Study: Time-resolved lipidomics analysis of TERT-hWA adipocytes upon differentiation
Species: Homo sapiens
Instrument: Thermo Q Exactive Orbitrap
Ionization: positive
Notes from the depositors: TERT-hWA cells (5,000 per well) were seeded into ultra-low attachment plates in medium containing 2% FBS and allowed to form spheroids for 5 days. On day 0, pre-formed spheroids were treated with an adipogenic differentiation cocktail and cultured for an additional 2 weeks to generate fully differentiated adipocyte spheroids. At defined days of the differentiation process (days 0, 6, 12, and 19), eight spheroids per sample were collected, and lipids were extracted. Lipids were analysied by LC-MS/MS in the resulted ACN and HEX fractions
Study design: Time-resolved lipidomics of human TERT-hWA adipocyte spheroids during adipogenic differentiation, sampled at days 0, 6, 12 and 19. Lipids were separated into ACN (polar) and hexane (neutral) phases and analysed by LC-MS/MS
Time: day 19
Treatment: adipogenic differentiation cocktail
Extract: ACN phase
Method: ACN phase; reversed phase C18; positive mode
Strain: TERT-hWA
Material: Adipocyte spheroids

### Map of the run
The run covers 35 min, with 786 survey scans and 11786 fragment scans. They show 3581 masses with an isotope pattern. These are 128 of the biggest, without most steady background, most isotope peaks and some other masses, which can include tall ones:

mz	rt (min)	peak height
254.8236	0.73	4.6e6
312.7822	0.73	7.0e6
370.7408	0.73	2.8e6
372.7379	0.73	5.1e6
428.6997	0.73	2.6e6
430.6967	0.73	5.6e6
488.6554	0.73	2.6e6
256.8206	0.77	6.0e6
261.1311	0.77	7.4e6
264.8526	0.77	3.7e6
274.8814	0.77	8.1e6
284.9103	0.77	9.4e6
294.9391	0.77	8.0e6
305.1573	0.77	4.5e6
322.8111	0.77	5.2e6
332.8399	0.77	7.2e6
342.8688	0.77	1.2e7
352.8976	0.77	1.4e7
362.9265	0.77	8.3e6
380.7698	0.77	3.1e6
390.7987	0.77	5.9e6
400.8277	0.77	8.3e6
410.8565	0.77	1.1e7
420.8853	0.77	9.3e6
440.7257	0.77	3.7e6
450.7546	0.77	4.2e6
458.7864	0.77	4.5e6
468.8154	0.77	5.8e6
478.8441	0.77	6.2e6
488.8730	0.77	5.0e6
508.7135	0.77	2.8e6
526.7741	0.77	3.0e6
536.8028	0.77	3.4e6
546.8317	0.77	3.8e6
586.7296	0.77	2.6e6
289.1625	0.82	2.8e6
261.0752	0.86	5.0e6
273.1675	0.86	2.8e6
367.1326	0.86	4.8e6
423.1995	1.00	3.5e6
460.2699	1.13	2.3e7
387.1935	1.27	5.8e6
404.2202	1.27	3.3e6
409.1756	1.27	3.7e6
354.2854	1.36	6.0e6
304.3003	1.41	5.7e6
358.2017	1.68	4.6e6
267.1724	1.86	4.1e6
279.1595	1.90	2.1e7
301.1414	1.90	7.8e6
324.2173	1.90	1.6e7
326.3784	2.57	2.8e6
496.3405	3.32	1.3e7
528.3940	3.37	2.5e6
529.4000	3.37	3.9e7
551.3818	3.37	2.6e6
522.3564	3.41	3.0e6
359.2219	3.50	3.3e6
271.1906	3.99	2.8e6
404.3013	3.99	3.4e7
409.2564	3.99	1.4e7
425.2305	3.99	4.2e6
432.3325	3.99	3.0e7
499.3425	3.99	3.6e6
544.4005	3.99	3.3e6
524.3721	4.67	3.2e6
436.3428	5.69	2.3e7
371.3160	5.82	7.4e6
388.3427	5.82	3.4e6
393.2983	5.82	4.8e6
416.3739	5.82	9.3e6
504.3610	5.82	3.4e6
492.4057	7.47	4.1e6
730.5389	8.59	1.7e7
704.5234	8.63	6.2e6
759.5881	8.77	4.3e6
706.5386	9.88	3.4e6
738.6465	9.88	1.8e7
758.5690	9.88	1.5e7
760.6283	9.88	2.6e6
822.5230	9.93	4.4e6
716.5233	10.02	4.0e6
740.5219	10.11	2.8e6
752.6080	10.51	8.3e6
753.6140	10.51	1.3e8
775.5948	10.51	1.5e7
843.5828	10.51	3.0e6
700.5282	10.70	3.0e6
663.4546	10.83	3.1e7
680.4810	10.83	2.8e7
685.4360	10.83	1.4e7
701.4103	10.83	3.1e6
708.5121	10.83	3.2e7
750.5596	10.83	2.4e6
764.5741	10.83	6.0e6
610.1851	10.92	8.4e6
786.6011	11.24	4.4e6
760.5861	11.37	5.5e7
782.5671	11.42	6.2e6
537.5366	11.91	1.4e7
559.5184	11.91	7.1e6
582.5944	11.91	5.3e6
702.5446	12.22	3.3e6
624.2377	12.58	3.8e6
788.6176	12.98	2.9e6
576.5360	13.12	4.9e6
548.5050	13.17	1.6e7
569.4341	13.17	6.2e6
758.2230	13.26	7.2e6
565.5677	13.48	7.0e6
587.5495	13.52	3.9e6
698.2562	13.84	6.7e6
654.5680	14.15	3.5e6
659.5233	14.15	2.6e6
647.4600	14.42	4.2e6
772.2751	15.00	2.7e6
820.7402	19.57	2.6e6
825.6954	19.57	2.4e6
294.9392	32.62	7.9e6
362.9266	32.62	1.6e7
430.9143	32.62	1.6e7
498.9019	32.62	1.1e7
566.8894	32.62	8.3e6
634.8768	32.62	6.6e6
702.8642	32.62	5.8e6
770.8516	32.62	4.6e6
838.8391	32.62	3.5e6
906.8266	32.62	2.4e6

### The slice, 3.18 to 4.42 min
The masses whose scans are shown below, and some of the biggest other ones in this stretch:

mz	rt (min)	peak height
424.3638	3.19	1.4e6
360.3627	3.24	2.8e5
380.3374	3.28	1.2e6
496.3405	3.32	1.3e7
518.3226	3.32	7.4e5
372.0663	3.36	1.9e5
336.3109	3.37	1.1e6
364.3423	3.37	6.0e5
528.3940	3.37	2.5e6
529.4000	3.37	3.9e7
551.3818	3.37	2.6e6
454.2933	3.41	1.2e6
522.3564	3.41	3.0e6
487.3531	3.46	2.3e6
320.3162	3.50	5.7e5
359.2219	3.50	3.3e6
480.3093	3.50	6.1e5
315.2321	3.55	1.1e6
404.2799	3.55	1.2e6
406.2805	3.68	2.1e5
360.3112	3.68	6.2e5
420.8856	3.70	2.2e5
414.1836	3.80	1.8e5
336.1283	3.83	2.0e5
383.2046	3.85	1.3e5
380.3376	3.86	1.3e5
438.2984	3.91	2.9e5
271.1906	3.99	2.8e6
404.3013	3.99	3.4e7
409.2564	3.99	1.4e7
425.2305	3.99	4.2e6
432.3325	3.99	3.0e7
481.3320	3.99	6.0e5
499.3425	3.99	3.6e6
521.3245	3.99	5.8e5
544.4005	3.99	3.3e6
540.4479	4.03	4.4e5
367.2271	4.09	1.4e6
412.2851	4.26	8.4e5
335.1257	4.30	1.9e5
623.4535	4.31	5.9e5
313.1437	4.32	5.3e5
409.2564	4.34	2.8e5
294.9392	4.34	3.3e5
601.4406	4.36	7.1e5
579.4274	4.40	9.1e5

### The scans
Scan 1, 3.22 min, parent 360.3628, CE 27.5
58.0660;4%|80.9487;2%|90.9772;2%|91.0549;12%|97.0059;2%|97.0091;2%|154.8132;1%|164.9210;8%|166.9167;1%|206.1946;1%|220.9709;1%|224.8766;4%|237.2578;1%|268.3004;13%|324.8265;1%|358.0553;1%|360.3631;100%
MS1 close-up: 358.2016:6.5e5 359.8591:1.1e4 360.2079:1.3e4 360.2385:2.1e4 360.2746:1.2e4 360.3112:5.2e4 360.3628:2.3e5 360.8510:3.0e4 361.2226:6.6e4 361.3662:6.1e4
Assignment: [M]+ of C25H46N; probably Cetalkonium, CCCCCCCCCCCCCCCC[N+](C)(C)Cc1ccccc1 or a near isomer.
Peak assignments:
- 58.0660 = C3H8N+
- 91.0549 = C7H7+
- 237.2578 = C17H33+ (C8H13N lost)
- 268.3004 = C18H38N+ (C7H8 lost)
- 360.3631 = C25H46N+ (precursor)
Chance of each structure for C25H46N [M]+:
- 0.47 Cetalkonium, CCCCCCCCCCCCCCCC[N+](C)(C)Cc1ccccc1
- 0.53 none of these

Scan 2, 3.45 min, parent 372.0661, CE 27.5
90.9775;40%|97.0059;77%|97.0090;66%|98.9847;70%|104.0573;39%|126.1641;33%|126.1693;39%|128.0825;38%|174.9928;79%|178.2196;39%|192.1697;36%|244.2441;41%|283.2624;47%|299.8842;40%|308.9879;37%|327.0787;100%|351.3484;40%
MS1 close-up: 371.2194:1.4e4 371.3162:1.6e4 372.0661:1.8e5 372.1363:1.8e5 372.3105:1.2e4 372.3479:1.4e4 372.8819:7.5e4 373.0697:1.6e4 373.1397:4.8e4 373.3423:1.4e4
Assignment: Reads as inorganic or metal-containing ion. This scan alone may not settle the call. The spectrum may be mixed.

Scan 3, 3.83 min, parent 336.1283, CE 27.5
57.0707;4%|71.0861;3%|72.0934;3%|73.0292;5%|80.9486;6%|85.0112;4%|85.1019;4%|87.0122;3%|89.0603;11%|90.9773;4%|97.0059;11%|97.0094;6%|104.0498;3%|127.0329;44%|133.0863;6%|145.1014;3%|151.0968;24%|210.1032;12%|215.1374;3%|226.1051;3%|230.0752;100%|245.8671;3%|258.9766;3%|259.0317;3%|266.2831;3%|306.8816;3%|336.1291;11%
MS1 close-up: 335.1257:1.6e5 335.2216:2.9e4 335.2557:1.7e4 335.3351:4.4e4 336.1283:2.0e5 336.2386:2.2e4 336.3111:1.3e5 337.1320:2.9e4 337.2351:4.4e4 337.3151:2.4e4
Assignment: Ion formula probably C18H18N5S+. The spectrum may be mixed.
Peak assignments:
- 57.0707 = C4H9+
- 85.0112 = C4H5S+
- 127.0329 = C5H7N2S+
- 210.1032 = C13H12N3+ (C5H6N2S lost)
- 230.0752 = C12H12N3S+ (C6H6N2 lost)
- 336.1291 = C18H18N5S+ (precursor)
Chance of each structure for C18H17N5S [M+H]+:
- 0.21 Cc1nc(N=NC(=NNc2ccccc2)c2ccccc2)sc1C
- 0.17 2-(3,5-diphenyl-1H-tetrazol-2-yl)-4,5-dimethyl-1,3-thiazole, Cc1nc(N2NC(c3ccccc3)=NN2c2ccccc2)sc1C
- 0.62 none of these

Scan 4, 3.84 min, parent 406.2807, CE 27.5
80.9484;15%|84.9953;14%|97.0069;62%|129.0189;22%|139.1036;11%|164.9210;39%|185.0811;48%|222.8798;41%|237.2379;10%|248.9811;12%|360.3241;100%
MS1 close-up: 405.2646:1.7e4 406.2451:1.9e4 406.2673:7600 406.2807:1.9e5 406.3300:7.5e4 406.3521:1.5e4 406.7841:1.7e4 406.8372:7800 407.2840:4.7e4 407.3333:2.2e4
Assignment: Ion formula probably C20H40NO7+. This scan alone may not settle the call. Much of the strong signal is not assigned to this ion.

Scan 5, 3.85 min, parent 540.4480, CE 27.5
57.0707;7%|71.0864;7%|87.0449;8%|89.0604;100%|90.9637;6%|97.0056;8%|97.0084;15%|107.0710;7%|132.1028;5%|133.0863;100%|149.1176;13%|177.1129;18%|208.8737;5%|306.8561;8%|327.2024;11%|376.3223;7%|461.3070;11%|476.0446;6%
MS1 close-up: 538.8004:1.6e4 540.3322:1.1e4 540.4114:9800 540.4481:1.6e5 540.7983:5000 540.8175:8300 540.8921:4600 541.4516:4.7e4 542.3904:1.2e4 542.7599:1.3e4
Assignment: [M+NH4]+ of C28H58O8; a weak lead is CCCCCCCCCCCCCCOCCOCCOCCOCCOCCOCCOCCO or something close to it. Likely class: Organooxygen compounds.
Peak assignments:
- 57.0707 = C4H9+
- 71.0864 = C5H11+
- 87.0449 = C4H7O2+
- 107.0710 = C4H11O3+
- 149.1176 = C7H17O3+
- 327.2024 = C14H31O8+

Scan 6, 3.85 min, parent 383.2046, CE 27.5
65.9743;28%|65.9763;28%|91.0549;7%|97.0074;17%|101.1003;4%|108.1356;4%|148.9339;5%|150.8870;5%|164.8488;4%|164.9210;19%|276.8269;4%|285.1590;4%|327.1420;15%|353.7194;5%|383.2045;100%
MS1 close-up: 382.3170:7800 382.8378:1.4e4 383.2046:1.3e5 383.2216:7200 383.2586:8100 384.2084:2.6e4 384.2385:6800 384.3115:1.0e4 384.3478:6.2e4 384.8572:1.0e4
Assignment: Ion formula C18H32NaO7+; adduct and structure open. This scan alone may not settle the call.

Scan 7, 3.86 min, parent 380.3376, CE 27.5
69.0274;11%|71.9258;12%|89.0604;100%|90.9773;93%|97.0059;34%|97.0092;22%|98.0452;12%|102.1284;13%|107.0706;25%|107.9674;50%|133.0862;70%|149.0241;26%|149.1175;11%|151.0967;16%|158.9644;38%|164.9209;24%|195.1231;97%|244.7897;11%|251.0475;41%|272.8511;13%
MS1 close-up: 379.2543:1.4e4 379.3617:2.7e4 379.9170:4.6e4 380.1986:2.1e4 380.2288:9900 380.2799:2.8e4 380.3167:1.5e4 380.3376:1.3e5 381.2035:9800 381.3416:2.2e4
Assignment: [M+NH4]+ of C20H42O5; a weak lead is 3,6,9,12-Tetraoxatetracosan-1-ol, CCCCCCCCCCCCOCCOCCOCCOCCO or something close to it. The spectrum may be mixed.

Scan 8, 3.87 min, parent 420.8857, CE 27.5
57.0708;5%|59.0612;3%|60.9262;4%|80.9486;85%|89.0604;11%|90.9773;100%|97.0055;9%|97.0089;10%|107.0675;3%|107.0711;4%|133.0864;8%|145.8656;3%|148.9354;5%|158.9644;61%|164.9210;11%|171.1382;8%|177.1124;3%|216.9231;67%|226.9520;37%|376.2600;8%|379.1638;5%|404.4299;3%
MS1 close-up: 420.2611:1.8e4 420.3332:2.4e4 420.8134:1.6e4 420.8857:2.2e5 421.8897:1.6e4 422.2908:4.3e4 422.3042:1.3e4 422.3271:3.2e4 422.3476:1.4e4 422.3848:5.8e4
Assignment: Reads as inorganic or metal-containing ion.

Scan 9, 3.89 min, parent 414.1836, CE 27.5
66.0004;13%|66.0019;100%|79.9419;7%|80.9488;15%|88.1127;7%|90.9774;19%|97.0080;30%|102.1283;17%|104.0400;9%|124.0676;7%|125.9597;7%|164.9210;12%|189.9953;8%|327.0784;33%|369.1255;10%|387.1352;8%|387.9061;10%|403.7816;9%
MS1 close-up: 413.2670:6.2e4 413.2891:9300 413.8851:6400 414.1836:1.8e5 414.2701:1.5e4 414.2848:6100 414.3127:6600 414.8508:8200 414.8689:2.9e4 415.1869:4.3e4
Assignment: By mass alone: 102.1283 C6H16N+, 88.1127 C5H14N+. No confident formula. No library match.

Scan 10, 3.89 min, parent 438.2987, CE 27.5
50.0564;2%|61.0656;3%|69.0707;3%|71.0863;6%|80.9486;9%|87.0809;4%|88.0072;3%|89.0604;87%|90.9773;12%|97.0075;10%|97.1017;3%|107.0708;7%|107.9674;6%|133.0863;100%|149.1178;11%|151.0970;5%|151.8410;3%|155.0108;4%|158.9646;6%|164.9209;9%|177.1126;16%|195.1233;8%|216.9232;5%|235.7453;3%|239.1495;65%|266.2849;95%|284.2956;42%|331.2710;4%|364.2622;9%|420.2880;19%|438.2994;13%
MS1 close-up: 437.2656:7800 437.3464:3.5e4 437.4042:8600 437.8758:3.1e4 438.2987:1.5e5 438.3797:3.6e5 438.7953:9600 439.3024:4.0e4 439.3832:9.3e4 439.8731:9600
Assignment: Tentatively the lipid LPE O-16:1 (C21H44NO6P, [M+H]+). The spectrum may be mixed.
Peak assignments:
- 71.0863 = C5H11+
- 107.0708 = C4H11O3+
- 149.1178 = C7H17O3+
- 155.0108 = C3H8O5P+
- 266.2849 = C18H36N+ (C3H9O6P lost)
- 284.2956 = C18H38NO+ (C3H7O5P lost)
- 364.2622 = C18H39NO4P+ (C3H6O2 lost)
- 420.2880 = C21H43NO5P+ (H2O lost)
- 438.2994 = C21H45NO6P+ (precursor)

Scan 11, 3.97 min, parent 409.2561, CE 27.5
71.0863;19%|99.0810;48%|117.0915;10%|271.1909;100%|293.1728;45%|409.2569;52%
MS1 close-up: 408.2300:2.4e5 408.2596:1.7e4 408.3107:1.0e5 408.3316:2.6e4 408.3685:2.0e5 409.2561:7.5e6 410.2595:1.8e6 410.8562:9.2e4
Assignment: [M+Na]+ of C21H38O6, probably Tricaproin (C6:0), CCCCCC(=O)OCC(COC(=O)CCCCC)OC(=O)CCCCC. Likely class: Glycerolipids.
Peak assignments:
- 71.0863 = C5H11+ (*CCCCC)
- 99.0810 = C6H11O+ (*C(=O)CCCCC)
- 117.0915 = C6H13O2+ (*OC(=O)CCCCC)
- 271.1909 = C15H27O4+ (C6H11NaO2 lost)
- 293.1728 = C15H26NaO4+ (C6H12O2 lost)
- 409.2569 = C21H38NaO6+ (precursor)
Chance of each structure for C21H38O6 [M+Na]+:
- 0.71 Tricaproin (C6:0), CCCCCC(=O)OCC(COC(=O)CCCCC)OC(=O)CCCCC
- 0.04 2,3-bis(2-methylpentanoyloxy)propyl 2-methylpentanoate, CCCC(C)C(=O)OCC(COC(=O)C(C)CCC)OC(=O)C(C)CCC
- 0.04 2,3-bis(2-ethylbutanoyloxy)propyl 2-ethylbutanoate, CCC(CC)C(=O)OCC(COC(=O)C(CC)CC)OC(=O)C(CC)CC
- 0.21 none of these

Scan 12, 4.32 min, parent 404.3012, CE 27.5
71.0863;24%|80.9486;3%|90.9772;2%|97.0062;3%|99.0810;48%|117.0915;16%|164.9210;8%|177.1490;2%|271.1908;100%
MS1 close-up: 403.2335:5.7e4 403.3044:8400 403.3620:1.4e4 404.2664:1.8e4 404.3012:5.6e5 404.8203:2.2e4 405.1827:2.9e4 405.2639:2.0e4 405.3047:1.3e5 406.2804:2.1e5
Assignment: This mass peaks at the same time as that of scan 11, and together they fit one molecule, C21H38O6, as [M+Na]+ there and [M+NH4]+ here. [M+NH4]+ of C21H38O6; best candidate, uncertain: Tricaproin (C6:0), CCCCCC(=O)OCC(COC(=O)CCCCC)OC(=O)CCCCC.
Peak assignments:
- 71.0863 = C5H11+
- 99.0810 = C6H11O+
- 117.0915 = C6H13O2+
- 271.1908 = C15H27O4+ (C6H15NO2 lost)
Chance of each structure for C21H38O6 [M+NH4]+:
- 0.62 Tricaproin (C6:0), CCCCCC(=O)OCC(COC(=O)CCCCC)OC(=O)CCCCC
- 0.38 none of these

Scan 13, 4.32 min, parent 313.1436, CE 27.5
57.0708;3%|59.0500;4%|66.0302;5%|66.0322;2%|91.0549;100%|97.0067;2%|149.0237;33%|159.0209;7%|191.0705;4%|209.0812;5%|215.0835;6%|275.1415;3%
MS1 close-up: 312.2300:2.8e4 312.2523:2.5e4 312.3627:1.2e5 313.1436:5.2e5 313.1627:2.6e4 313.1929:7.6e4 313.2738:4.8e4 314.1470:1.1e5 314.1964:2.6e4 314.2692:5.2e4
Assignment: [M+H]+ of C19H20O4; probably Benzyl butyl phthalate, CCCCOC(=O)c1ccccc1C(=O)OCc1ccccc1 or a near isomer. Likely class: Benzene and substituted derivatives.
Peak assignments:
- 59.0500 = C3H7O+
- 91.0549 = C7H7+
- 149.0237 = C8H5O3+ (C11H16O lost)
- 191.0705 = C11H11O3+ (C8H10O lost)
- 209.0812 = C11H13O4+ (C8H8 lost)

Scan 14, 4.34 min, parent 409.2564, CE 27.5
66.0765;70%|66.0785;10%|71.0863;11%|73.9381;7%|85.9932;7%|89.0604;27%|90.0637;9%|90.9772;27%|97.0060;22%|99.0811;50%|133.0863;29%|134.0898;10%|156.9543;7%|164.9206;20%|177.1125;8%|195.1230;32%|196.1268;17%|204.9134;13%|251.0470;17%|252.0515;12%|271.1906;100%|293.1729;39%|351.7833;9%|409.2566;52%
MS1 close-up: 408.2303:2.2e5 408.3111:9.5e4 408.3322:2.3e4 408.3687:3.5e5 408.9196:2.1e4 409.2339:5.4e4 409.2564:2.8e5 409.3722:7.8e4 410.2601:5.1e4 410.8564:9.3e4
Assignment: [M+Na]+ of C21H38O6; best candidate, uncertain: Tricaproin (C6:0), CCCCCC(=O)OCC(COC(=O)CCCCC)OC(=O)CCCCC. Likely class: Glycerolipids.
Peak assignments:
- 71.0863 = C5H11+
- 99.0811 = C6H11O+
- 195.1230 = C8H19O5+
- 271.1906 = C15H27O4+ (C6H11NaO2 lost)
- 293.1729 = C15H26NaO4+ (C6H12O2 lost)
- 409.2566 = C21H38NaO6+ (precursor)
Chance of each structure for C21H38O6 [M+Na]+:
- 0.60 Tricaproin (C6:0), CCCCCC(=O)OCC(COC(=O)CCCCC)OC(=O)CCCCC
- 0.06 2,3-bis(2-ethylbutanoyloxy)propyl 2-ethylbutanoate, CCC(CC)C(=O)OCC(COC(=O)C(CC)CC)OC(=O)C(CC)CC
- 0.06 2,3-bis(2-methylpentanoyloxy)propyl 2-methylpentanoate, CCCC(C)C(=O)OCC(COC(=O)C(C)CCC)OC(=O)C(C)CCC
- 0.28 none of these

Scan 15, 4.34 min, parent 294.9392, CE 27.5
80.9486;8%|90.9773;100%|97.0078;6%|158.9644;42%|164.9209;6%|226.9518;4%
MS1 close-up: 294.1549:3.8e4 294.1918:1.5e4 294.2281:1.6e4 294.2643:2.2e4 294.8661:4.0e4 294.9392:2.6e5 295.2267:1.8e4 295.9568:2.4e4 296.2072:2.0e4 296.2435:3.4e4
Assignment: Reads as salt cluster ion.

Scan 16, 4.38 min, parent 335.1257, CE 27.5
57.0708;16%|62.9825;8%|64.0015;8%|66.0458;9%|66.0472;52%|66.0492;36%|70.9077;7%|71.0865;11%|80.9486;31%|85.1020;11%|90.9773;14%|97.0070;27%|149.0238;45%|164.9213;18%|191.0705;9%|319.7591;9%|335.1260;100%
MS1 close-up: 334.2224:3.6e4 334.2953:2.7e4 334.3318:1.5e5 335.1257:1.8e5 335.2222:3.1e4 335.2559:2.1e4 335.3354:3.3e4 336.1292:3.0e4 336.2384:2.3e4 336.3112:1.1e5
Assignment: Ion formula C19H20NaO4+; adduct and structure open. This ion alone may not settle the call.

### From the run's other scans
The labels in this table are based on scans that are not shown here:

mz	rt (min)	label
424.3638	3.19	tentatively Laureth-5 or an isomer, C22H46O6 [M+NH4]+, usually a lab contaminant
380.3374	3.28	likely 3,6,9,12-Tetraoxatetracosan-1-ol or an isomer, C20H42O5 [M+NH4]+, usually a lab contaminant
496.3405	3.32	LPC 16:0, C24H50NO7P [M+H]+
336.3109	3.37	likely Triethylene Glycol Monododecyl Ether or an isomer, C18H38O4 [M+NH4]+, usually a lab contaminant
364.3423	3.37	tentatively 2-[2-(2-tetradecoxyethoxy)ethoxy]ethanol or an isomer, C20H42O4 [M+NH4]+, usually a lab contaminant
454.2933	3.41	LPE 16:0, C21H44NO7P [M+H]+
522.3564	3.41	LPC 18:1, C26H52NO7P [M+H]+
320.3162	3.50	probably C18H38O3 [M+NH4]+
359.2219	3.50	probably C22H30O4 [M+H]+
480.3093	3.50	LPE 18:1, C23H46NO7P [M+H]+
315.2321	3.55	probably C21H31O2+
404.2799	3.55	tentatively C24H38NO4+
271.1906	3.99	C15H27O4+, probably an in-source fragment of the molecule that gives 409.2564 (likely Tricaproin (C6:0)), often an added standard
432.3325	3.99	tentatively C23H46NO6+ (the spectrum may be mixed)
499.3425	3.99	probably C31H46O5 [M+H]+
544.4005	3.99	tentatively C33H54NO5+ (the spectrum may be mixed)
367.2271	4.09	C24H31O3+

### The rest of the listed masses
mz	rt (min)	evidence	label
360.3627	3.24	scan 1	likely Cetalkonium or an isomer, C25H46N [M]+, usually a lab contaminant
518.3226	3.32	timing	probably [M+Na]+ of the molecule that gives 496.3405 (LPC 16:0)
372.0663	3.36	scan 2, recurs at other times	probably an inorganic or metal-containing ion (perhaps background, or a peak's tail)
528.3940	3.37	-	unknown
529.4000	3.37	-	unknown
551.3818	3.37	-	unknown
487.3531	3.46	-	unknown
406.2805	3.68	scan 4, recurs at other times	tentatively C20H40NO7+ (the spectrum may be mixed) (perhaps background, or a peak's tail)
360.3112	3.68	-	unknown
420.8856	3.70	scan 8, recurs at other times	probably an inorganic or metal-containing ion (perhaps background, or a peak's tail)
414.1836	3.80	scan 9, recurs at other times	unknown (perhaps background, or a peak's tail)
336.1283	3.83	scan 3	tentatively C18H18N5S+ (the spectrum may be mixed)
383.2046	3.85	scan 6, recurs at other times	probably C18H32NaO7+ (perhaps background, or a peak's tail)
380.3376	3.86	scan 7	tentatively 3,6,9,12-Tetraoxatetracosan-1-ol or an isomer, C20H42O5 [M+NH4]+ (the spectrum may be mixed), usually a lab contaminant
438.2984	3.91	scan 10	tentatively LPE O-16:1, C21H44NO6P [M+H]+ (the spectrum may be mixed)
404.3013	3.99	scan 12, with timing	probably [M+NH4]+ of the molecule that gives 409.2564 (likely Tricaproin (C6:0)), often an added standard
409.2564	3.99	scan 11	likely Tricaproin (C6:0), C21H38O6 [M+Na]+, often an added standard
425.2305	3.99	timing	probably [M+K]+ of the molecule that gives 409.2564 (likely Tricaproin (C6:0)), often an added standard
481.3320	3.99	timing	probably [M+H-H2O]+ of the molecule that gives 499.3425 (C31H46O5)
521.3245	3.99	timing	probably [M+Na]+ of the molecule that gives 499.3425 (C31H46O5)
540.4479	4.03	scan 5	tentatively CCCCCCCCCCCCCCOCCOCCOCCOCCOCCOCCOCCO or an isomer, C28H58O8 [M+NH4]+, usually a lab contaminant
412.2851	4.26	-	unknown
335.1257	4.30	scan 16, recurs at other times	probably C19H20NaO4+ (perhaps background, or a peak's tail)
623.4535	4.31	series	probably a PEG-type polymer or detergent, one of a series with steps of C2H4O
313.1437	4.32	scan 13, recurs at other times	likely Benzyl butyl phthalate or an isomer, C19H20O4 [M+H]+, usually a lab contaminant (perhaps background, or a peak's tail)
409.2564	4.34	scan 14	tentatively Tricaproin (C6:0), C21H38O6 [M+Na]+, often an added standard
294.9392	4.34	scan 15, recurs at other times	probably a salt cluster ion (perhaps background, or a peak's tail)
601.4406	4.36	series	probably a PEG-type polymer or detergent, one of a series with steps of C2H4O
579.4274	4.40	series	probably a PEG-type polymer or detergent, one of a series with steps of C2H4O

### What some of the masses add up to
- At 3.32 min, 2 masses probably come from one molecule, LPC 16:0 (C24H50NO7P): 496.3405 [M+H]+ and 518.3226 [M+Na]+.
- At 3.99 min, 4 masses probably come from one molecule, likely Tricaproin (C6:0) (C21H38O6), often an added standard: 409.2564 [M+Na]+, 404.3013 [M+NH4]+, 425.2305 [M+K]+ and 271.1906 fragment.
- At 3.99 min, 3 masses probably come from one molecule, C31H46O5: 499.3425 [M+H]+, 521.3245 [M+Na]+ and 481.3320 [M+H-H2O]+.